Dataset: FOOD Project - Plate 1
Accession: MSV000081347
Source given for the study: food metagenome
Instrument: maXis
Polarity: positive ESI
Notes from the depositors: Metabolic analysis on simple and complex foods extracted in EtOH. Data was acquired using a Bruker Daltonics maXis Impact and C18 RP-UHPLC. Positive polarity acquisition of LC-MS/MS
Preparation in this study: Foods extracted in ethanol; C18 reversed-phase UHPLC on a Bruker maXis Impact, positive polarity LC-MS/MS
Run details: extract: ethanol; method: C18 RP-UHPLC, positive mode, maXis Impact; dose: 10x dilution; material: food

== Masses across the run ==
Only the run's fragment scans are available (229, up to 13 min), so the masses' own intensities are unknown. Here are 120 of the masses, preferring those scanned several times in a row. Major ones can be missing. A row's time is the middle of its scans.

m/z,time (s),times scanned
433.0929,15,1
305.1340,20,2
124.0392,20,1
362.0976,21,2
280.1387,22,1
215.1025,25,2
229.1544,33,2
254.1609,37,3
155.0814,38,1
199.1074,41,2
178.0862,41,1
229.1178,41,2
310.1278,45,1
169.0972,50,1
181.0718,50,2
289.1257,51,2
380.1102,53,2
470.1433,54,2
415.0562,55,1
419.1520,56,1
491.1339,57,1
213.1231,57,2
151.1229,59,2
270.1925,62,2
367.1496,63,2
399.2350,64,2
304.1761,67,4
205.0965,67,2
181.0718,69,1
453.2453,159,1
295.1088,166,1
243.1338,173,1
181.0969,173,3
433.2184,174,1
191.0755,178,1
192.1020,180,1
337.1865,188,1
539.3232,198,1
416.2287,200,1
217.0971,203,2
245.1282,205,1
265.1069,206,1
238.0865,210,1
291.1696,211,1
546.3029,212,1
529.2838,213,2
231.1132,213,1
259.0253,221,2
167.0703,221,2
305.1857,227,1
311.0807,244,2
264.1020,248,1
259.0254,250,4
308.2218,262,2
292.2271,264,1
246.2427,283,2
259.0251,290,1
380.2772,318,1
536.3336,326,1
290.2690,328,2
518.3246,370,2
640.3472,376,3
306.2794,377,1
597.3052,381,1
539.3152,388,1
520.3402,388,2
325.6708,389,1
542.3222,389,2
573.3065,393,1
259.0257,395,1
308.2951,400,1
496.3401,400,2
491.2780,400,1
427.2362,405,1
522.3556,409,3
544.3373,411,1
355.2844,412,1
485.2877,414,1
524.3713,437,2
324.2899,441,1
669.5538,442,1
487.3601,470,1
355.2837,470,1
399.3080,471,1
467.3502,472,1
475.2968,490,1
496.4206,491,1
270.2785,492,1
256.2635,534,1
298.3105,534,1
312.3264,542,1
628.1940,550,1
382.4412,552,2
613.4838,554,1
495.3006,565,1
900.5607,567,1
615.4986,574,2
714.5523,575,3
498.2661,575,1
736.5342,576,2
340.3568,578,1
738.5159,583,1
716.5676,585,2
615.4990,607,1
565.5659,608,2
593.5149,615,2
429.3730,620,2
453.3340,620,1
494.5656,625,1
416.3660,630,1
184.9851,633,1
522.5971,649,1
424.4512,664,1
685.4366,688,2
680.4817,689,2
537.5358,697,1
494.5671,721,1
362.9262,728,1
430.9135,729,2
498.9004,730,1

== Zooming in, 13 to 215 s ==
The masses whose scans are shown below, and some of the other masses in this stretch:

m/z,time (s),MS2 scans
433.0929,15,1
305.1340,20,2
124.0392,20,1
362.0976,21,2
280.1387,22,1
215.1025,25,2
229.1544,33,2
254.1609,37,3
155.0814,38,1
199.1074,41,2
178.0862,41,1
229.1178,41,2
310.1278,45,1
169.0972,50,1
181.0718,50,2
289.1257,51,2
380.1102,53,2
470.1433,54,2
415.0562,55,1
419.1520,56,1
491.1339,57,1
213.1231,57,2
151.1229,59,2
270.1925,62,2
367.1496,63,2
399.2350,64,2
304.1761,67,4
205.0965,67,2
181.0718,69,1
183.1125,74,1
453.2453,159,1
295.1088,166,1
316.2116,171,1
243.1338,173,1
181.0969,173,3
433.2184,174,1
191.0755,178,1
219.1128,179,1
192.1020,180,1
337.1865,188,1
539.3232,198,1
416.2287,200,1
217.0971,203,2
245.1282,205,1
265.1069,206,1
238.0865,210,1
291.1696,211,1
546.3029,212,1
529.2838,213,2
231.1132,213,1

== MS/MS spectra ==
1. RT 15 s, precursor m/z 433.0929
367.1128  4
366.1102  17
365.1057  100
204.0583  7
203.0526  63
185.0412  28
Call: Formula candidates: C20H16F3N4O2S+ 0.23.

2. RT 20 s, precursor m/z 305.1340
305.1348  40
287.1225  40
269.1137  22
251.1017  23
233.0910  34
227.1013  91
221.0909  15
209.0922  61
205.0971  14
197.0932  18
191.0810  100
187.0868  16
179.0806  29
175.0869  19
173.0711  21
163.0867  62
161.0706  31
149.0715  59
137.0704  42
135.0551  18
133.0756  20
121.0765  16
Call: Likely Deoxyfructosazine, OCC(O)C(O)Cc1cnc(C(O)C(O)C(O)CO)cn1 or a close isomer (C12H20N2O7, [M+H]+). Likely class: Diazines.
Ranked candidates for C12H20N2O7 [M+H]+: Deoxyfructosazine, OCC(O)C(O)Cc1cnc(C(O)C(O)C(O)CO)cn1: 0.19 | OCC(O)C(O)Cc1cncc(C(O)C(O)C(O)CO)n1: 0.12 | something else: 0.69
Fragment ions: 121.0765: C7H9N2+ | 133.0756: C8H9N2+ | 135.0551: C7H7N2O+ | 137.0704: C7H9N2O+ | 149.0715: C8H9N2O+ | 161.0706: C9H9N2O+ | 163.0867: C9H11N2O+ | 173.0711: C10H9N2O+ | 175.0869: C10H11N2O+ | 187.0868: C11H11N2O+ | 191.0810: C10H11N2O2+ | 197.0932: C9H13N2O3+ | 205.0971: C11H13N2O2+ | 209.0922: C10H13N2O3+ | 269.1137: C12H17N2O5+ loss of 2 H2O | 305.1348: precursor

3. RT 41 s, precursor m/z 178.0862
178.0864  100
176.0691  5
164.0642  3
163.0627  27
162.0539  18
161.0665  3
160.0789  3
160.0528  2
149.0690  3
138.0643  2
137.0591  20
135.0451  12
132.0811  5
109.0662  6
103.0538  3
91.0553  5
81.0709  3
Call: The ion is C10H12NO2+. This scan alone may not settle the call.
Fragment ions: 81.0709: C6H9+ loss of C4H3NO2 | 103.0538: C8H7+ loss of C2H5NO2 | 132.0811: C9H10N+ loss of CH2O2 | 135.0451: C8H7O2+ loss of C2H5N | 137.0591: C8H9O2+ loss of C2H3N | 163.0627: C9H9NO2+• | 178.0864: precursor

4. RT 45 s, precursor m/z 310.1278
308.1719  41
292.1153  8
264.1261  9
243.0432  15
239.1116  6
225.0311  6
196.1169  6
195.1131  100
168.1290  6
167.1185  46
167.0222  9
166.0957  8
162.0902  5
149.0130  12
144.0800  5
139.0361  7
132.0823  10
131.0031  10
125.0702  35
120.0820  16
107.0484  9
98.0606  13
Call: The ion is C15H20NO6+. This scan alone may not settle the call. Much of the strong signal is not assigned to this ion.

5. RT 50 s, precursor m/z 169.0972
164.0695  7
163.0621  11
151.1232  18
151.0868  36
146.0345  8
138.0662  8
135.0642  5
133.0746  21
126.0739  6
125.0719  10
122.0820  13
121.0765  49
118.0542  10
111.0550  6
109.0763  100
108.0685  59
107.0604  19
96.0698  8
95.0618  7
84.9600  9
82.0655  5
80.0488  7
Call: Best ion formula, uncertain: C8H13N2O2+. Possibly formed in the source.
Fragment ions: 80.0488: C5H6N+ loss of C3H7NO2 | 82.0655: C5H8N+ loss of C3H5NO2 | 107.0604: C6H7N2+ loss of C2H6O2 | 108.0685: C6H8N2+• | 109.0763: C6H9N2+ loss of C2H4O2 | 111.0550: C5H7N2O+ loss of C3H6O | 121.0765: C7H9N2+ loss of CH4O2 | 125.0719: C6H9N2O+ loss of C2H4O | 151.0868: C8H11N2O+ loss of H2O

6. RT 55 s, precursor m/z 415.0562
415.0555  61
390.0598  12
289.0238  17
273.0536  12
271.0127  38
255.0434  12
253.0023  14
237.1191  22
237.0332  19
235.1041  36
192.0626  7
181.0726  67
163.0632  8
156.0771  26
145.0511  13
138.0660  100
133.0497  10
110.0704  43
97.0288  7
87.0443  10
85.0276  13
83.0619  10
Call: Low-mass fragments fit 156.0771 C6H10N3O2+, 145.0511 C7H5N4+, 138.0660 C6H8N3O+, 97.0288 C5H5O2+, 87.0443 C4H7O2+.

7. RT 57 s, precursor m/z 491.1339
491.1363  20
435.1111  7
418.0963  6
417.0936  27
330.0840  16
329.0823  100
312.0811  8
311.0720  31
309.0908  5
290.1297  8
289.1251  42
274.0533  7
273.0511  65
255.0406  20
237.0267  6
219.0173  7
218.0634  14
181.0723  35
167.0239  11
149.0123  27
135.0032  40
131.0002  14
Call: Precursor loses C6H10O5 to 329.0823, C6H12O6 to 311.0720.

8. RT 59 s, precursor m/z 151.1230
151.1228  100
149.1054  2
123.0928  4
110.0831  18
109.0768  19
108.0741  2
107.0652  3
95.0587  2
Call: The ion is C9H15N2+. This scan alone may not settle the call.
Fragment ions: 109.0768: C6H9N2+ loss of C3H6 | 123.0928: C7H11N2+ loss of C2H4 | 151.1228: precursor

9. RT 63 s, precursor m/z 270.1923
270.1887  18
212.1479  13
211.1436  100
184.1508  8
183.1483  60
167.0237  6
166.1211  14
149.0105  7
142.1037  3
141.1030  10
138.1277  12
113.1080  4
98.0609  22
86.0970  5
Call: [M+H]+ of C12H23N5O2; a weak lead is cyclo(L-Leu-Arg), CC(C)CC1NC(=O)C(CCCNC(=N)N)NC1=O or something close to it. Likely class: Carboxylic acids and derivatives.
Ranked candidates for C12H23N5O2 [M+H]+: cyclo(L-Leu-Arg), CC(C)CC1NC(=O)C(CCCNC(=N)N)NC1=O: 0.40 | CCC(C)C1NC(=O)C(CCCNC(=N)N)NC1=O (in silico): 0.07 | something else: 0.53
Fragment ions: 86.0970: C5H12N+ | 98.0609: C5H8NO+ | 138.1277: C9H16N+ | 141.1030: C7H13N2O+ | 166.1211: C8H14N4+• | 211.1436: C11H19N2O2+ loss of CH5N3

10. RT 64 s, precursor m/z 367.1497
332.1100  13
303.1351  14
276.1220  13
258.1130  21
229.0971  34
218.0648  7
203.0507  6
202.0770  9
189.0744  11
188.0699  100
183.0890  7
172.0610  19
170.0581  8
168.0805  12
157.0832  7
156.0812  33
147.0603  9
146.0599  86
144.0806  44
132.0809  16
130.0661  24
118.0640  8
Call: [M+H]+ of C17H22N2O7; best candidate, uncertain: 1-beta-D-Glucopyranosyl-L-tryptophan, NC(Cc1cn(C2OC(CO)C(O)C(O)C2O)c2ccccc12)C(=O)O. Likely class: Nucleoside and nucleotide analogues.
Ranked candidates for C17H22N2O7 [M+H]+: 1-beta-D-Glucopyranosyl-L-tryptophan, NC(Cc1cn(C2OC(CO)C(O)C(O)C2O)c2ccccc12)C(=O)O: 0.57 | Tryptophan 2-C-mannoside, NC(Cc1c(C2OC(CO)C(O)C(O)C2O)[nH]c2ccccc12)C(=O)O: 0.09 | something else: 0.34
Fragment ions: 130.0661: C9H8N+ | 132.0809: C9H10N+ | 144.0806: C10H10N+ | 146.0599: C9H8NO+ | 156.0812: C11H10N+ | 168.0805: C12H10N+ | 172.0610: C7H10NO4+ | 188.0699: C11H10NO2+ | 229.0971: C13H13N2O2+ | 258.1130: C15H16NO3+ | 303.1351: C16H19N2O4+ loss of CH2O2 + H2O

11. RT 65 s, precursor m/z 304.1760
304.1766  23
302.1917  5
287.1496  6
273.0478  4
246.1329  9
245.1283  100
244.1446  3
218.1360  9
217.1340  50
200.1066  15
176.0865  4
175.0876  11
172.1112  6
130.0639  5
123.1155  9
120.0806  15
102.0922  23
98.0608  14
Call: [M+H]+ of C15H21N5O2; a weak lead is N=C(N)NCCCC1NC(=O)C(Cc2ccccc2)NC1=O or something close to it. Likely class: Carboxylic acids and derivatives.
Fragment ions: 98.0608: C5H8NO+ | 102.0922: C5H12NO+ | 120.0806: C8H10N+ | 175.0876: C10H11N2O+ | 200.1066: C13H14NO+ | 217.1340: C13H17N2O+ loss of C2H5N3O | 245.1283: C14H17N2O2+ loss of CH5N3 | 287.1496: C15H19N4O2+ loss of NH3 | 304.1766: precursor

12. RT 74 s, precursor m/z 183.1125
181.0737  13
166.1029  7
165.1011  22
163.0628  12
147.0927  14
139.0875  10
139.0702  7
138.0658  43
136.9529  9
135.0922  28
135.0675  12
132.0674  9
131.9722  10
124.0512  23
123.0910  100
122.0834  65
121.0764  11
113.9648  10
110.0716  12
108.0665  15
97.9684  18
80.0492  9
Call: Ion C9H15N2O2+, likely [M+H]+ of C9H14N2O2; structure open. This scan alone may not settle the call.
Fragment ions: 80.0492: C5H6N+ | 121.0764: C7H9N2+ loss of C2H6O2 | 122.0834: C7H10N2+• | 123.0910: C7H11N2+ loss of C2H4O2 | 124.0512: C7H8O2+• | 135.0675: C8H9NO+• | 135.0922: C8H11N2+ loss of CH4O2 | 139.0875: C7H11N2O+ loss of C2H4O | 147.0927: C9H11N2+ loss of 2 H2O

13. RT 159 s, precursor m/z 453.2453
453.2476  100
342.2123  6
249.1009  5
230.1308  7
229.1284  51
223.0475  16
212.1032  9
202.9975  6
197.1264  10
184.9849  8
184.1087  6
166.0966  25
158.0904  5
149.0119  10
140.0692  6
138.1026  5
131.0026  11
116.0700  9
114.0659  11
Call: Low-mass fragments fit 138.1026 C7H12N3+, 116.0700 C5H10NO2+, 114.0659 C4H8N3O+.

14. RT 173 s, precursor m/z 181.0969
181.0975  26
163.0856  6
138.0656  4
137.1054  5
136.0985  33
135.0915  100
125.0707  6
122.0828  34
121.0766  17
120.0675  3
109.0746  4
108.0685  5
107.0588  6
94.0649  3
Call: The ion is C9H13N2O2+. Likely class: Diazines. This scan alone may not settle the call.
Fragment ions: 121.0766: C7H9N2+ loss of C2H4O2 | 125.0707: C6H9N2O+ loss of C3H4O | 135.0915: C8H11N2+ loss of CH2O2 | 181.0975: precursor

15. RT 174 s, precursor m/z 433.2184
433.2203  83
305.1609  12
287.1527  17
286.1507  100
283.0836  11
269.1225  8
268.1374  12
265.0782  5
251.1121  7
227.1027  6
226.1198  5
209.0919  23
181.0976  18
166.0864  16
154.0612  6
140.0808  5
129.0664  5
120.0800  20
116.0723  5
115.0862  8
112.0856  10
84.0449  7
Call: Ion C20H29N6O5+, likely [M+H]+ of C20H28N6O5; structure open. Likely class: Polypeptides.
Ranked candidates: N=C(N)NCCCC(NC(=O)C1CCC(=O)N1)C(=O)NC(Cc1ccccc1)C(=O)O as [M+H]+ (in silico): 0.14 | Glu-Arg-Phe, NC(N)=NCCCC(NC(=O)C(N)CCC(=O)O)C(=O)NC(Cc1ccccc1)C(=O)O as [M+H-H2O]+: 0.04 | something else: 0.82
Fragment ions: 84.0449: C4H6NO+ | 115.0862: C5H11N2O+ | 120.0800: C8H10N+ | 129.0664: C5H9N2O2+ | 154.0612: C6H8N3O2+ | 166.0864: C9H12NO2+ | 181.0976: C9H13N2O2+ | 209.0919: C10H13N2O3+ | 227.1027: C10H15N2O4+ | 283.0836: C16H13NO4+• | 286.1507: C11H20N5O4+ | 305.1609: C15H21N4O3+ | 433.2203: precursor

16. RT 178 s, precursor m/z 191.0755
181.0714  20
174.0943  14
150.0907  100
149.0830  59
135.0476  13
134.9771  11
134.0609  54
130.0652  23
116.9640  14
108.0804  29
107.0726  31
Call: Low-mass fragments fit 130.0652 C9H8N+.

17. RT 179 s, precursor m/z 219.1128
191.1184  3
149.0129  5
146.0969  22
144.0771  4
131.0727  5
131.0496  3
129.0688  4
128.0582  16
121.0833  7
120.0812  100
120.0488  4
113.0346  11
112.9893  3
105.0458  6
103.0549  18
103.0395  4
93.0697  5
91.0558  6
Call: Ion C12H15N2O2+, likely [M+H]+ of C12H14N2O2; structure open. Likely class: Carboxylic acids and derivatives.
Ranked candidates for C12H14N2O2 [M+H]+: Cyclo(L-Phe-Ala), CC1NC(=O)C(Cc2ccccc2)NC1=O: 0.45 | something else: 0.55
Fragment ions: 93.0697: C7H9+ | 103.0549: C8H7+ | 105.0458: C6H5N2+ | 113.0346: C4H5N2O2+ | 120.0812: C8H10N+ loss of C4H5NO2 | 146.0969: C10H12N+ loss of C2H3NO2

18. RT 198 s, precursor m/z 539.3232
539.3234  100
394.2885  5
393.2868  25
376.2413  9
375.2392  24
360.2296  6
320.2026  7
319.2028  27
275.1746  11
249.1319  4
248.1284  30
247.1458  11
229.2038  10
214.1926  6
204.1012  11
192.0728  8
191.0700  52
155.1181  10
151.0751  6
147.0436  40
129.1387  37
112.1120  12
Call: Ion C30H43N4O5+, likely [M+H]+ of C30H42N4O5; structure open.
Ranked candidates for C30H42N4O5 [M+H]+: COc1ccc(C=CC(=O)N2CCCCNCCCNC(c3ccc(O)cc3)CC(=O)NCCC2)cc1OC (in silico): 0.13 | something else: 0.87
Fragment ions: 112.1120: C7H14N+ | 129.1387: C7H17N2+ | 147.0436: C9H7O2+ | 151.0751: C9H11O2+ | 155.1181: C8H15N2O+ | 191.0700: C11H11O3+ | 204.1012: C12H14NO2+ | 248.1284: C14H18NO3+ | 275.1746: C16H23N2O2+ | 319.2028: C18H27N2O3+ | 320.2026: C22H26NO+ | 360.2296: C20H30N3O3+ | 375.2392: C20H31N4O3+ | 393.2868: C21H37N4O3+ | 539.3234: precursor

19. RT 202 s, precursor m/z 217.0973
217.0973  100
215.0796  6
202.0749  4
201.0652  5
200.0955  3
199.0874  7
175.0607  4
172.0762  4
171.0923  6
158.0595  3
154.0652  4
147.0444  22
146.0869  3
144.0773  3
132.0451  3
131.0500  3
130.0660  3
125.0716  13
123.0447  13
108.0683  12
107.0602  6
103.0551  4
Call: Ion C12H13N2O2+, likely [M+H]+ of C12H12N2O2; structure open.
Ranked candidates for C12H12N2O2 [M+H]+: Cc1cncc(Cc2ccc(O)c(O)c2)n1 (in silico): 0.08 | Cc1cnc(Cc2ccc(O)c(O)c2)cn1 (in silico): 0.06 | something else: 0.86
Fragment ions: 103.0551: C8H7+ | 107.0602: C6H7N2+ | 108.0683: C6H8N2+• | 123.0447: C7H7O2+ loss of C5H6N2 | 125.0716: C6H9N2O+ loss of C6H4O | 130.0660: C9H8N+ loss of C3H5NO2 | 131.0500: C9H7O+ loss of C3H6N2O | 132.0451: C8H6NO+ loss of C4H7NO | 147.0444: C9H7O2+ loss of C3H6N2 | 154.0652: C11H8N+ loss of CH5NO2 | 158.0595: C10H8NO+ loss of C2H5NO | 171.0923: C11H11N2+ loss of CH2O2 | 172.0762: C11H10NO+ loss of CH3NO | 199.0874: C12H11N2O+ loss of H2O | 200.0955: C12H12N2O+• | 201.0652: C11H9N2O2+ loss of CH4 | 217.0973: precursor

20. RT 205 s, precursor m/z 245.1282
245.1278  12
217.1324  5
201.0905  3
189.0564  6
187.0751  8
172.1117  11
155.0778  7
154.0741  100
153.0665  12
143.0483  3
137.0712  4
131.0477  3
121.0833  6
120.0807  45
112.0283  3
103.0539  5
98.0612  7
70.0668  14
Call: The ion is C14H17N2O2+. Likely class: Carboxylic acids and derivatives.
Fragment ions: 103.0539: C8H7+ | 120.0807: C8H10N+ | 153.0665: C7H9N2O2+ loss of C7H8 | 154.0741: C7H10N2O2+• | 172.1117: C12H14N+ loss of C2H3NO2 | 187.0751: C12H11O2+ loss of C2H6N2 | 245.1278: precursor

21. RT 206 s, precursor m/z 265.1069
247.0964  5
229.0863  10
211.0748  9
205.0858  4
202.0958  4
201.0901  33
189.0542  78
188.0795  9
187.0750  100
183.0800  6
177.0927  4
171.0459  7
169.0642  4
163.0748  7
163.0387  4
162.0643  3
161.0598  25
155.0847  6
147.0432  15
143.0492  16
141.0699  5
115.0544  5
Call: Ion C14H17O5+, likely [M+H]+ of C14H16O5; structure open.
Ranked candidates for C14H16O5 [M+H]+: Aspergimarin F, CC(=O)CCCC1Cc2ccc(O)c(O)c2C(=O)O1: 0.38 | 4-(3,4-dihydroxyphenyl)-5-(3-oxobutyl)oxolan-2-one, CC(=O)CCC1OC(=O)CC1c1ccc(O)c(O)c1: 0.14 | Penicillisocoumarin A, CC(=O)CCCC1Cc2c(O)ccc(O)c2C(=O)O1: 0.06 | 5-[1-(3,4-dihydroxyphenyl)-3-oxobutyl]oxolan-2-one, CC(=O)CC(c1ccc(O)c(O)c1)C1CCC(=O)O1: 0.04 | something else: 0.38
Fragment ions: 115.0544: C9H7+ | 141.0699: C11H9+ | 143.0492: C10H7O+ | 147.0432: C9H7O2+ | 155.0847: C12H11+ | 161.0598: C10H9O2+ | 163.0748: C10H11O2+ | 169.0642: C12H9O+ | 183.0800: C13H11O+ | 187.0750: C12H11O2+ loss of C2H6O3 | 189.0542: C11H9O3+ loss of C3H8O2 | 211.0748: C14H11O2+ loss of 3 H2O | 229.0863: C14H13O3+ loss of 2 H2O | 247.0964: C14H15O4+ loss of H2O

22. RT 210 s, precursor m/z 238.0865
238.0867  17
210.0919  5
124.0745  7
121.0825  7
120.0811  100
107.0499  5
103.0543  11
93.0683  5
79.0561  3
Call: Formula candidates: C15H12NO2+ 0.89. The first would be C15H11NO2 as [M+H]+. If C15H12NO2+: assigned ions: 210.0919 C14H12NO+, 107.0499 C7H7O+, 103.0543 C8H7+.

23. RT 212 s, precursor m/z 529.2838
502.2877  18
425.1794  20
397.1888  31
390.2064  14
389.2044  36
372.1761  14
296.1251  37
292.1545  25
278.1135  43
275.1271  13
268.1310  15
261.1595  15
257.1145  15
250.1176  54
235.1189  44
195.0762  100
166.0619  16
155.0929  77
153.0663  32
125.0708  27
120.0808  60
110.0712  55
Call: Low-mass fragments fit 155.0929 C6H11N4O+, 153.0663 C7H9N2O2+, 120.0808 C8H10N+, 110.0712 C5H8N3+.

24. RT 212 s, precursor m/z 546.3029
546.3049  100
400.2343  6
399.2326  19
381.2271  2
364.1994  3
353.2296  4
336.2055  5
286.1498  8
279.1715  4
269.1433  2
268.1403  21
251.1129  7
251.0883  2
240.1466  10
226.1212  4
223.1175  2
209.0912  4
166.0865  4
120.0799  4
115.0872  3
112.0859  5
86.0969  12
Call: Ion C26H40N7O6+, likely [M+H]+ of C26H39N7O6; structure open. Likely class: Polypeptides.
Ranked candidates for C26H39N7O6 [M+H]+: CC(C)CC(NC(=O)C(CCCNC(=N)N)NC(=O)C1CCC(=O)N1)C(=O)NC(Cc1ccccc1)C(=O)O (in silico): 0.09 | CCC(C)C(NC(=O)C(CCCNC(=N)N)NC(=O)C1CCC(=O)N1)C(=O)NC(Cc1ccccc1)C(=O)O (in silico): 0.08 | something else: 0.83
Fragment ions: 86.0969: C5H12N+ | 115.0872: C5H11N2O+ | 120.0799: C8H10N+ | 166.0865: C9H12NO2+ | 209.0912: C8H11N5O2+• | 223.1175: C9H19O6+ | 240.1466: C10H18N5O2+ | 251.0883: C9H11N6O3+ | 251.1129: C9H13N7O2+• | 268.1403: C11H18N5O3+ | 279.1715: C15H23N2O3+ | 353.2296: C16H29N6O3+ | 364.1994: C17H26N5O4+ | 546.3049: precursor

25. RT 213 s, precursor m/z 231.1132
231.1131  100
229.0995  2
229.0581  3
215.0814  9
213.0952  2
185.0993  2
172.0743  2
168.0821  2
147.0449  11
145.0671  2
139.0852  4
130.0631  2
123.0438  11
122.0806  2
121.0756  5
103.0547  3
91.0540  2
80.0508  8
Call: Best ion formula, uncertain: C13H15N2O2+.
Fragment ions: 91.0540: C7H7+ | 103.0547: C8H7+ | 121.0756: C7H9N2+ | 123.0438: C7H7O2+ | 147.0449: C9H7O2+ loss of C4H8N2 | 215.0814: C12H11N2O2+ loss of CH4 | 231.1131: precursor

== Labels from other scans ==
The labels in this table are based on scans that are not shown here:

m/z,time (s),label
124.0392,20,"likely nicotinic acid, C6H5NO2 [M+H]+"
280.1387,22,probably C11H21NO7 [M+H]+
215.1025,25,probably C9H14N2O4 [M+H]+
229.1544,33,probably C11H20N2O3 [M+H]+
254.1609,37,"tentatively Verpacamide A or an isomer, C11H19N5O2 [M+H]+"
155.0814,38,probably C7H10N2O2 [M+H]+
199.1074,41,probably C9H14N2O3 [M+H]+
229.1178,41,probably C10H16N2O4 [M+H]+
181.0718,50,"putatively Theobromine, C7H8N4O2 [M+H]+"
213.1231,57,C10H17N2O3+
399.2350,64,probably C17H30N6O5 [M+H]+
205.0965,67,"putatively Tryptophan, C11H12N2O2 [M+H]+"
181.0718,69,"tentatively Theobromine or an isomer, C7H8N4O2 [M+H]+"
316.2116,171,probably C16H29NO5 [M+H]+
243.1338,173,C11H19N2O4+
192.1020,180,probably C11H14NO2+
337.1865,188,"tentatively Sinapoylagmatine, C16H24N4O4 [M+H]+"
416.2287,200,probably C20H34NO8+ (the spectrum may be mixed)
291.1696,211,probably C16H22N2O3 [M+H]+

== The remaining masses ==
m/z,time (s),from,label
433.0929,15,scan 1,unlabelled
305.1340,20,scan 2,"likely Deoxyfructosazine or an isomer, C12H20N2O7 [M+H]+"
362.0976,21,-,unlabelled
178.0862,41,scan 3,probably C10H12NO2+
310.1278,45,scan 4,probably C15H20NO6+ (the spectrum may be mixed)
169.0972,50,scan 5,tentatively C8H13N2O2+
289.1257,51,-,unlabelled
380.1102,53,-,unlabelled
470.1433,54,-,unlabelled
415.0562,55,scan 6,unlabelled
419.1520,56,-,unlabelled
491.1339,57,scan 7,unlabelled
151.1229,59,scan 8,probably C9H15N2+
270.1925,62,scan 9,"tentatively cyclo(L-Leu-Arg) or an isomer, C12H23N5O2 [M+H]+"
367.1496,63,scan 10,"tentatively 1-beta-D-Glucopyranosyl-L-tryptophan, C17H22N2O7 [M+H]+"
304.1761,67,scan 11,"tentatively N=C(N)NCCCC1NC(=O)C(Cc2ccccc2)NC1=O or an isomer, C15H21N5O2 [M+H]+"
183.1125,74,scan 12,probably C9H14N2O2 [M+H]+
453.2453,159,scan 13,unlabelled
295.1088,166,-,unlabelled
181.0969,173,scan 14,probably C9H13N2O2+
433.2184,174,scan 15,probably C20H28N6O5 [M+H]+
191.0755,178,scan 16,unlabelled
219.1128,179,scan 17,probably C12H14N2O2 [M+H]+
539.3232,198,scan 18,probably C30H42N4O5 [M+H]+
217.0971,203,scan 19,probably C12H12N2O2 [M+H]+
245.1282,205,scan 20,C14H17N2O2+
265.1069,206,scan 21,probably C14H16O5 [M+H]+
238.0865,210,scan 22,unlabelled
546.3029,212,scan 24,probably C26H39N7O6 [M+H]+
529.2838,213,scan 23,unlabelled
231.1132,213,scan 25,tentatively C13H15N2O2+